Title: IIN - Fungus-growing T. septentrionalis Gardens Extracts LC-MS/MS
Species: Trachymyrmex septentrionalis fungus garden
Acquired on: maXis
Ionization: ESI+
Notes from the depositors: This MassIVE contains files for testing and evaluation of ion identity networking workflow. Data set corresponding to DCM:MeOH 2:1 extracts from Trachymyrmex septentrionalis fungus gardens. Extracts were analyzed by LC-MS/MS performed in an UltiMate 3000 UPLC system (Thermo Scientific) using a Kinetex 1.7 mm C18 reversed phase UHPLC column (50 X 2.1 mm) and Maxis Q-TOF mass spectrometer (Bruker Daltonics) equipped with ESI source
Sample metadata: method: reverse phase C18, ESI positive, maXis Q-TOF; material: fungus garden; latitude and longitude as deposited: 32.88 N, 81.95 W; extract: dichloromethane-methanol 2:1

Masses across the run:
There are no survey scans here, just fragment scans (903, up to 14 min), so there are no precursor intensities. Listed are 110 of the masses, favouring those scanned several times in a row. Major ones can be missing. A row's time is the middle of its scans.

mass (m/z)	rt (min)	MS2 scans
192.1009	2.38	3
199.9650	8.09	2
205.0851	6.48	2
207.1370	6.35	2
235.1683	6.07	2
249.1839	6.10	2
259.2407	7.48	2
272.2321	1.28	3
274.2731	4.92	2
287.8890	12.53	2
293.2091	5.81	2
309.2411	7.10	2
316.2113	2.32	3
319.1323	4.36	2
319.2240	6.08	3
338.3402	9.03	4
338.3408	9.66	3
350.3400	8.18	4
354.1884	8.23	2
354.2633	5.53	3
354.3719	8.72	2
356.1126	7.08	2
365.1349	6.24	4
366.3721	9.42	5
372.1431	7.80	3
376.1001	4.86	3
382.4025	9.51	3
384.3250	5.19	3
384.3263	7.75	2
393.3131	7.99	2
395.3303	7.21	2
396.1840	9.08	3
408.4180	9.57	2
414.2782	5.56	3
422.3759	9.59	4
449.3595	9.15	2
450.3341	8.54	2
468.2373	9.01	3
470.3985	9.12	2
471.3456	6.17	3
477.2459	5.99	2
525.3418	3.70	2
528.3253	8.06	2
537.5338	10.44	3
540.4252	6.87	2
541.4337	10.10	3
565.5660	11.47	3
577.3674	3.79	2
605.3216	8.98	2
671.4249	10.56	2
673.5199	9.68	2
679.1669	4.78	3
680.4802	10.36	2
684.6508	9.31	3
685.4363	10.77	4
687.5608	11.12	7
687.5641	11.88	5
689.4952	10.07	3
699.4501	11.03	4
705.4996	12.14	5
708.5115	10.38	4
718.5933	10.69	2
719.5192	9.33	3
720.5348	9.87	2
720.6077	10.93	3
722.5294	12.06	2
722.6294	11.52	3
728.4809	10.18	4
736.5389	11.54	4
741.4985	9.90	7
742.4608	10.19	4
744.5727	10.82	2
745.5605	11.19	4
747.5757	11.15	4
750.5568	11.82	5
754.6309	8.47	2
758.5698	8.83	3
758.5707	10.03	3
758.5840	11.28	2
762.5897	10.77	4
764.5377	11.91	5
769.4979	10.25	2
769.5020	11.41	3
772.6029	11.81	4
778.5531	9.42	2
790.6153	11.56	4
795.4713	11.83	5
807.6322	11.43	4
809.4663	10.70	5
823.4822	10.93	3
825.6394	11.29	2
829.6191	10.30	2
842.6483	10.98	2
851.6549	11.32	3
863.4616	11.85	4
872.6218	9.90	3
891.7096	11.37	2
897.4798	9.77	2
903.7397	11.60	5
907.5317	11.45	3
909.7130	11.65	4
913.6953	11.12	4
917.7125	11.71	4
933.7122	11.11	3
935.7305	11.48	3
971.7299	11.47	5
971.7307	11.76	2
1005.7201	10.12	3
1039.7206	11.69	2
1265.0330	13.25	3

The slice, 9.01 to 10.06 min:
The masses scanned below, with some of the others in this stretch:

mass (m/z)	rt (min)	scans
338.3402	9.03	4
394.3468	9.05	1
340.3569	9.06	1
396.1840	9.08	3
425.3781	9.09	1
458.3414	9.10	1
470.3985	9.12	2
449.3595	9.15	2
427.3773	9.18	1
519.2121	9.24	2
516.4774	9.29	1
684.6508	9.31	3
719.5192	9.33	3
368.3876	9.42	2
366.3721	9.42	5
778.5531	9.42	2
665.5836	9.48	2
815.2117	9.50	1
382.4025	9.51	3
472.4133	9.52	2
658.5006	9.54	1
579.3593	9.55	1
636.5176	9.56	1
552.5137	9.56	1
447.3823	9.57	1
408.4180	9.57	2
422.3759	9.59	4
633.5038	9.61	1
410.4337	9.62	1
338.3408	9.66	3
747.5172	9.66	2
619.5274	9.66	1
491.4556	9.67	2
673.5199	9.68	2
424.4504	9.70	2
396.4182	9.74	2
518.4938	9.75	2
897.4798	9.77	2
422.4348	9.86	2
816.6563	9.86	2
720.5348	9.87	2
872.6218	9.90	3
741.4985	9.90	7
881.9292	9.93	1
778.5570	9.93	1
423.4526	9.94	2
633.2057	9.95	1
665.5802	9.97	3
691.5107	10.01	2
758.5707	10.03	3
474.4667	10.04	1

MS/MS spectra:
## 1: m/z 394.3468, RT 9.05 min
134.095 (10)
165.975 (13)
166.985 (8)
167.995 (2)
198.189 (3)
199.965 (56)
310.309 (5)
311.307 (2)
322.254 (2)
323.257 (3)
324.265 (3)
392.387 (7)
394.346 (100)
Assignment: Ion formula C28H44N+; adduct and structure open. This scan alone may not settle the call.

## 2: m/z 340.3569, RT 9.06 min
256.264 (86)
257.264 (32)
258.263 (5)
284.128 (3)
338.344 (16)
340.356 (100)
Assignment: Ion C22H46NO+, likely [M+H]+ of C22H45NO; structure open. This scan alone may not settle the call.
Chance of each structure for C22H45NO [M+H]+:
N-hexylhexadecanamide, CCCCCCCCCCCCCCCC(=O)NCCCCCC 37%
Docosanamide, CCCCCCCCCCCCCCCCCCCCCC(N)=O 3%
not listed 60%
Peak assignments:
m/z 256.264 C16H34NO+ (C6H12 lost)
m/z 340.356 C22H46NO+ (precursor)

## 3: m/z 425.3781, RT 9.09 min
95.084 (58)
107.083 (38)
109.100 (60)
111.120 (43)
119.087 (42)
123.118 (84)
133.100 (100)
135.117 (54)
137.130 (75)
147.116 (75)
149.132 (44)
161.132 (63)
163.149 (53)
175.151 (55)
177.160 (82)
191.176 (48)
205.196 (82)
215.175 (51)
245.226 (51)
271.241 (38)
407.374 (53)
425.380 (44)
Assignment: Ion formula C30H49O+; adduct and structure open.

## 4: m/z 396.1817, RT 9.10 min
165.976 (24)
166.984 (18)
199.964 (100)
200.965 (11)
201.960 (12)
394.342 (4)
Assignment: Tentative composition C21H34NS3+. This scan alone may not settle the call.

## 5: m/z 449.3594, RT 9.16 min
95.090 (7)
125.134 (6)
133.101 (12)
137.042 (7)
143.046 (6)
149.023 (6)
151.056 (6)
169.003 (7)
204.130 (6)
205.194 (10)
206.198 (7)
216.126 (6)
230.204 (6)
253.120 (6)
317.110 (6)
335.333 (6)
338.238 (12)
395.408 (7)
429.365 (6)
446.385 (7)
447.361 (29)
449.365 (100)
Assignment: Low-mass fragments fit 133.101 C10H13+, 125.134 C9H17+. No confident formula. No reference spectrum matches.

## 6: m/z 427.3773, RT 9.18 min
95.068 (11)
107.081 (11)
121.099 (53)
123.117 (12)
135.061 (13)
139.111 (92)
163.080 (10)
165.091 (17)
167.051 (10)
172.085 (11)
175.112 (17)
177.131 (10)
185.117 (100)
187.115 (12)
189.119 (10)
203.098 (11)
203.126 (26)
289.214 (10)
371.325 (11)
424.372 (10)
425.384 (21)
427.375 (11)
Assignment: Tentative composition C26H51O4+.
Chance of each structure for C26H50O4 [M+H]+:
Dioctyl sebacate, CCCCCCCCOC(=O)CCCCCCCCC(=O)OCCCCCCCC 23%
10-hexadecoxy-10-oxodecanoic acid, CCCCCCCCCCCCCCCCOC(=O)CCCCCCCCC(=O)O 10%
dioctan-2-yl decanedioate, CCCCCCC(C)OC(=O)CCCCCCCCC(=O)OC(C)CCCCCC 4%
bis (2ethylhexyl) sebacate, CCCCC(CC)COC(=O)CCCCCCCCC(=O)OCC(CC)CCCC 3%
not listed 60%
Peak assignments:
m/z 123.117 C9H15+
m/z 139.111 C9H15O+
m/z 165.091 C10H13O2+
m/z 175.112 C12H15O+
m/z 185.117 C10H17O3+
m/z 427.375 C26H51O4+ (precursor)

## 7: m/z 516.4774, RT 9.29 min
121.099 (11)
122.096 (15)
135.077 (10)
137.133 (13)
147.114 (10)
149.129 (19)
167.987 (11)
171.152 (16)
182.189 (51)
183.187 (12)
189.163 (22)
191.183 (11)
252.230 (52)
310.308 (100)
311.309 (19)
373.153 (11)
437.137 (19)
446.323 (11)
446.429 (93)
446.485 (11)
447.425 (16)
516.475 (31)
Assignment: Tentative composition C34H62NO2+.

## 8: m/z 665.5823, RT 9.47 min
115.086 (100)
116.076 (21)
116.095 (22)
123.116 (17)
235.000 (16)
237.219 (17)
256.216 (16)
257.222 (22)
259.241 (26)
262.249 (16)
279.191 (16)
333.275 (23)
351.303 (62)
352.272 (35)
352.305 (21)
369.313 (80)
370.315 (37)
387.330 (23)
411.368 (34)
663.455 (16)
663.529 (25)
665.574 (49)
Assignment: Tentative composition C40H77N2O5+.
Chance of each structure for C40H76N2O5 [M+H]+:
CCCCCCCCCC=CCCCCCCCC(=O)OC(CCCCCCCC)CCCCCCC(=O)NC(CCCN)C(=O)O 10%
CCCCCCCCCCCCCC(CC(=O)NC(CCCN)C(=O)O)OC(=O)CCCCCCCCCC1CC1CCCCCC 6%
not listed 84%
Peak assignments:
m/z 115.086 C5H11N2O+
m/z 123.116 C9H15+
m/z 237.219 C16H29O+
m/z 257.222 C14H29N2O2+
m/z 259.241 C19H31+
m/z 279.191 C12H27N2O5+
m/z 333.275 C17H37N2O4+
m/z 369.313 C21H41N2O3+

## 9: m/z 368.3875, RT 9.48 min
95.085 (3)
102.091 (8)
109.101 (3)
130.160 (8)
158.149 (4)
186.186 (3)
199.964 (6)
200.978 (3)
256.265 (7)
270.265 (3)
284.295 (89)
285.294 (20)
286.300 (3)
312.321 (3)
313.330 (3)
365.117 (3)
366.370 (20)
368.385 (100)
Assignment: Ion C24H50NO+, likely [M+H]+ of C24H49NO; structure open.
Chance of each structure for C24H49NO [M+H]+:
N-hexyloctadecanamide, CCCCCCCCCCCCCCCCCC(=O)NCCCCCC 20%
not listed 80%
Peak assignments:
m/z 102.091 C5H12NO+
m/z 130.160 C8H20N+
m/z 256.265 C16H34NO+
m/z 284.295 C18H38NO+ (C6H12 lost)
m/z 368.385 C24H50NO+ (precursor)

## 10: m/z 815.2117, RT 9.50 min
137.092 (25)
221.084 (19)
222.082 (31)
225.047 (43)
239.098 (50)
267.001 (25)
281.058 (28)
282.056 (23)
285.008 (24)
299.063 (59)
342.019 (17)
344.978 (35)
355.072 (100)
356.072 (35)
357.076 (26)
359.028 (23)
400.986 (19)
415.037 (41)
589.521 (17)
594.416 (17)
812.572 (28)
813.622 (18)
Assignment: Likely siloxane background ion. This scan alone may not settle the call.

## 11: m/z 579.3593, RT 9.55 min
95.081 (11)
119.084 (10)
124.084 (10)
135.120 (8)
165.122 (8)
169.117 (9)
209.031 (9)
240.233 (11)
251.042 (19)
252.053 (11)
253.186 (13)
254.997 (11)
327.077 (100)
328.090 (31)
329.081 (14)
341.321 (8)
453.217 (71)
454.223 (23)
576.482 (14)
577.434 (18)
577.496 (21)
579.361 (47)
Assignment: Tentative composition C36H52O4P+.

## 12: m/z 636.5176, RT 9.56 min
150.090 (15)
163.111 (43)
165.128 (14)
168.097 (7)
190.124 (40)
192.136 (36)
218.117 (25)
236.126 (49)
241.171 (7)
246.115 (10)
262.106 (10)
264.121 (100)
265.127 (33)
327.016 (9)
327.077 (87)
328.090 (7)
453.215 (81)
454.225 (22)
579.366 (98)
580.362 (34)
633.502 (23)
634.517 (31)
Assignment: Low-mass fragments fit 165.128 C11H17O+. No confident formula. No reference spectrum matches.

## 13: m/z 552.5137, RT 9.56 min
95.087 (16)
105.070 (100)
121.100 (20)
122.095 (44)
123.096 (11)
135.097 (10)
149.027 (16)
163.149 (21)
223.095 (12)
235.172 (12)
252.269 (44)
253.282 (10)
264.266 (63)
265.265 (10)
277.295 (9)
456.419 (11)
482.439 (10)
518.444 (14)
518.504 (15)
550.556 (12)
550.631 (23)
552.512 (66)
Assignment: Candidate ion formulas, none certain: C38H66NO+, score 0.78. If right, neutral C38H65NO, [M+H]+. Under C38H66NO+: fragments: 482.439 C33H56NO+, 456.419 C31H54NO+, 264.266 C18H34N+, 252.269 C17H34N+, 163.149 C12H19+, 122.095 C8H12N+, 121.100 C9H13+, 105.070 C8H9+. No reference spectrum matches.

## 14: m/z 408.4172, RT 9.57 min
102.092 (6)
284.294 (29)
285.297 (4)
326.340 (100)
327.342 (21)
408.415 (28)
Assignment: Ion C27H54NO+, likely [M+H]+ of C27H53NO; structure open. Class: Fatty Acyls.
Peak assignments:
m/z 102.092 C5H12NO+
m/z 284.294 C18H38NO+
m/z 326.340 C21H44NO+ (C6H10 lost)
m/z 408.415 C27H54NO+ (precursor)

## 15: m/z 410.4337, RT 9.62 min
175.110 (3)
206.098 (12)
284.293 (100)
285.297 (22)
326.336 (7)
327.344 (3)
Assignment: Ion C27H56NO+, likely [M+H]+ of C27H55NO; structure open. Class: Fatty Acyls.
Chance of each structure for C27H55NO [M+H]+:
N-nonyloctadecanamide, CCCCCCCCCCCCCCCCCC(=O)NCCCCCCCCC 13%
N-(7-methyloctyl)octadecanamide, CCCCCCCCCCCCCCCCCC(=O)NCCCCCCC(C)C 4%
not listed 83%
Peak assignments:
m/z 284.293 C18H38NO+

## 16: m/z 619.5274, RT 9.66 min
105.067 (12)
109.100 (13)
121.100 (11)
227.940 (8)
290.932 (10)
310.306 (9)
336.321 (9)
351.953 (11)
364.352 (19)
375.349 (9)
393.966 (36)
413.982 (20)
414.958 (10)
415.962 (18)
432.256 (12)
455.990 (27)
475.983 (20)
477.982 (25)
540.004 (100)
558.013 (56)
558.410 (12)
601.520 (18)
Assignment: Precursor loses H2O to 601.520. No confident formula. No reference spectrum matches.

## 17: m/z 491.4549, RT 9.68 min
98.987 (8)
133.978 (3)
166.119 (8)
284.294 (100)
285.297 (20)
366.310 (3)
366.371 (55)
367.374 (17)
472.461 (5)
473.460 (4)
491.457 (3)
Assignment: Candidate ion formulas, none certain: C31H59N2O2+, score 0.14. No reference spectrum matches.

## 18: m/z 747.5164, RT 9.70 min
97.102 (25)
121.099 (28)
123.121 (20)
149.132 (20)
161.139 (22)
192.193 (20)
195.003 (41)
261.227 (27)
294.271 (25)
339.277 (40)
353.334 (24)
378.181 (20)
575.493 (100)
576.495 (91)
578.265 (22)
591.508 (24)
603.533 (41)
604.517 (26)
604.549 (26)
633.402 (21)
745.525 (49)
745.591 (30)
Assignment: Tentative composition C40H76O10P+. This scan alone may not settle the call.

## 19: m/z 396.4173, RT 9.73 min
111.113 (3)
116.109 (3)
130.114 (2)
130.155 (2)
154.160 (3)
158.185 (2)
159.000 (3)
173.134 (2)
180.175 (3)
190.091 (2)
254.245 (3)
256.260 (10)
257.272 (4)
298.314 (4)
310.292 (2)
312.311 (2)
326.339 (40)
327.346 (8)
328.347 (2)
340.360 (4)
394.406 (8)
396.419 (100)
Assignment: [M+H]+ of C26H53NO; probably amylamine-C21:0, CCCCCCCCCCCCCCCCCCCCC(=O)NCCCCC or a near isomer. Class: Fatty Acyls.
Peak assignments:
m/z 154.160 C10H20N+
m/z 180.175 C12H22N+
m/z 326.339 C21H44NO+ (C5H10 lost)
m/z 396.419 C26H54NO+ (precursor)

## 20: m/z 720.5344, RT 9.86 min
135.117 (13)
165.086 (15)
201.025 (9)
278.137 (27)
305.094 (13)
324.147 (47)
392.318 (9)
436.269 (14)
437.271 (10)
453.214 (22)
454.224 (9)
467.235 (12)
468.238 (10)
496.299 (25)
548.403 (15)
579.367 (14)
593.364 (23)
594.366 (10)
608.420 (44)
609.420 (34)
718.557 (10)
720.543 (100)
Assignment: Low-mass fragments fit 135.117 C10H15+. No confident formula. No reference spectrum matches.

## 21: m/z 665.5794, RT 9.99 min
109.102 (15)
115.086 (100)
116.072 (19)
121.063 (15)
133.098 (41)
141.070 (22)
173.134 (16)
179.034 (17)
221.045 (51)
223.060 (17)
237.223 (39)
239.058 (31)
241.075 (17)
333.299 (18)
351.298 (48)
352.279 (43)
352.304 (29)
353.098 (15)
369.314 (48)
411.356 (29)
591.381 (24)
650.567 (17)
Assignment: Tentative composition C40H77N2O5+. This scan alone may not settle the call.
Peak assignments:
m/z 109.102 C8H13+
m/z 115.086 C5H11N2O+
m/z 133.098 C5H13N2O2+
m/z 141.070 C11H9+
m/z 179.034 C9H7O4+
m/z 223.060 C11H11O5+
m/z 333.299 C19H41O4+
m/z 351.298 C21H39N2O2+
m/z 369.314 C21H41N2O3+
m/z 411.356 C24H47N2O3+

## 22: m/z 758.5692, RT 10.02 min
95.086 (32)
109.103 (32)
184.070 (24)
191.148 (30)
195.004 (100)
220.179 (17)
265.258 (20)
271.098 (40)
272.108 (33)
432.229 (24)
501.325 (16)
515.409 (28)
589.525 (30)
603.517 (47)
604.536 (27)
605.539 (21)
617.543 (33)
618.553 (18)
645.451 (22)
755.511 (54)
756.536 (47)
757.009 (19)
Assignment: Tentative composition C42H81NO8P+. Class: Glycerophospholipids.
Peak assignments:
m/z 95.086 C7H11+
m/z 195.004 C5H8O6P+
m/z 271.098 C16H15O4+
m/z 618.553 C36H77NO4P+
m/z 645.451 C35H66O8P+

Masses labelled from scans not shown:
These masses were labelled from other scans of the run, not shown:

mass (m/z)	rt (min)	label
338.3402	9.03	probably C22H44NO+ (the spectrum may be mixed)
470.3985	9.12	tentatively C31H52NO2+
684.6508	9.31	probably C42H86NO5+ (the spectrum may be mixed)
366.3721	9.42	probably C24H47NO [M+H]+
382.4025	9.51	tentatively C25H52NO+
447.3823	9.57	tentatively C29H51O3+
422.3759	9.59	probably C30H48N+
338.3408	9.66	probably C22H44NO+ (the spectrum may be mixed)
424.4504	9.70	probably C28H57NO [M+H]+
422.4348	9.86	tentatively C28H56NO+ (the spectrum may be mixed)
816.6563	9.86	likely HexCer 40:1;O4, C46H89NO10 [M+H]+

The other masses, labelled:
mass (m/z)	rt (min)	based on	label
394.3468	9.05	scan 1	probably C28H44N+
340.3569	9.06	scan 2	probably C22H45NO [M+H]+
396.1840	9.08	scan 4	tentatively C21H34NS3+
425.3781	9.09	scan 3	probably C30H49O+
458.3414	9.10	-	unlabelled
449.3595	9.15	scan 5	unlabelled
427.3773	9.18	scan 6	tentatively C26H51O4+
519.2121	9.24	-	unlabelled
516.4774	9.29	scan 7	tentatively C34H62NO2+
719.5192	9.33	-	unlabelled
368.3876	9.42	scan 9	probably C24H49NO [M+H]+
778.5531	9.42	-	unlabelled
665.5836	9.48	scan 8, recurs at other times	tentatively C40H77N2O5+ (perhaps background, or a peak's tail)
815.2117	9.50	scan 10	probably a siloxane background ion
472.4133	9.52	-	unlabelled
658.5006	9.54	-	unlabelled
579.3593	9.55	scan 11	tentatively C36H52O4P+
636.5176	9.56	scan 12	unlabelled
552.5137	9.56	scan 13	unlabelled
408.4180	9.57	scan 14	probably C27H53NO [M+H]+
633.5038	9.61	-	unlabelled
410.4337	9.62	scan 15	probably C27H55NO [M+H]+
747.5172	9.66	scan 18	tentatively C40H76O10P+
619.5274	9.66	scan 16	unlabelled
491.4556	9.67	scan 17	unlabelled
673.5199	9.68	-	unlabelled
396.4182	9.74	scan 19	likely amylamine-C21:0 or an isomer, C26H53NO [M+H]+
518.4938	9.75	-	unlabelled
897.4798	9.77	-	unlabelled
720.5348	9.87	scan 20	unlabelled
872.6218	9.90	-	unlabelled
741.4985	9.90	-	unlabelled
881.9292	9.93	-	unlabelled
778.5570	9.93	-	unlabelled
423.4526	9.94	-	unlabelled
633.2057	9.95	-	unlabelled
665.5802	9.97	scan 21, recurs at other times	tentatively C40H77N2O5+ (perhaps background, or a peak's tail)
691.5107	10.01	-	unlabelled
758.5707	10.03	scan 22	tentatively C42H81NO8P+
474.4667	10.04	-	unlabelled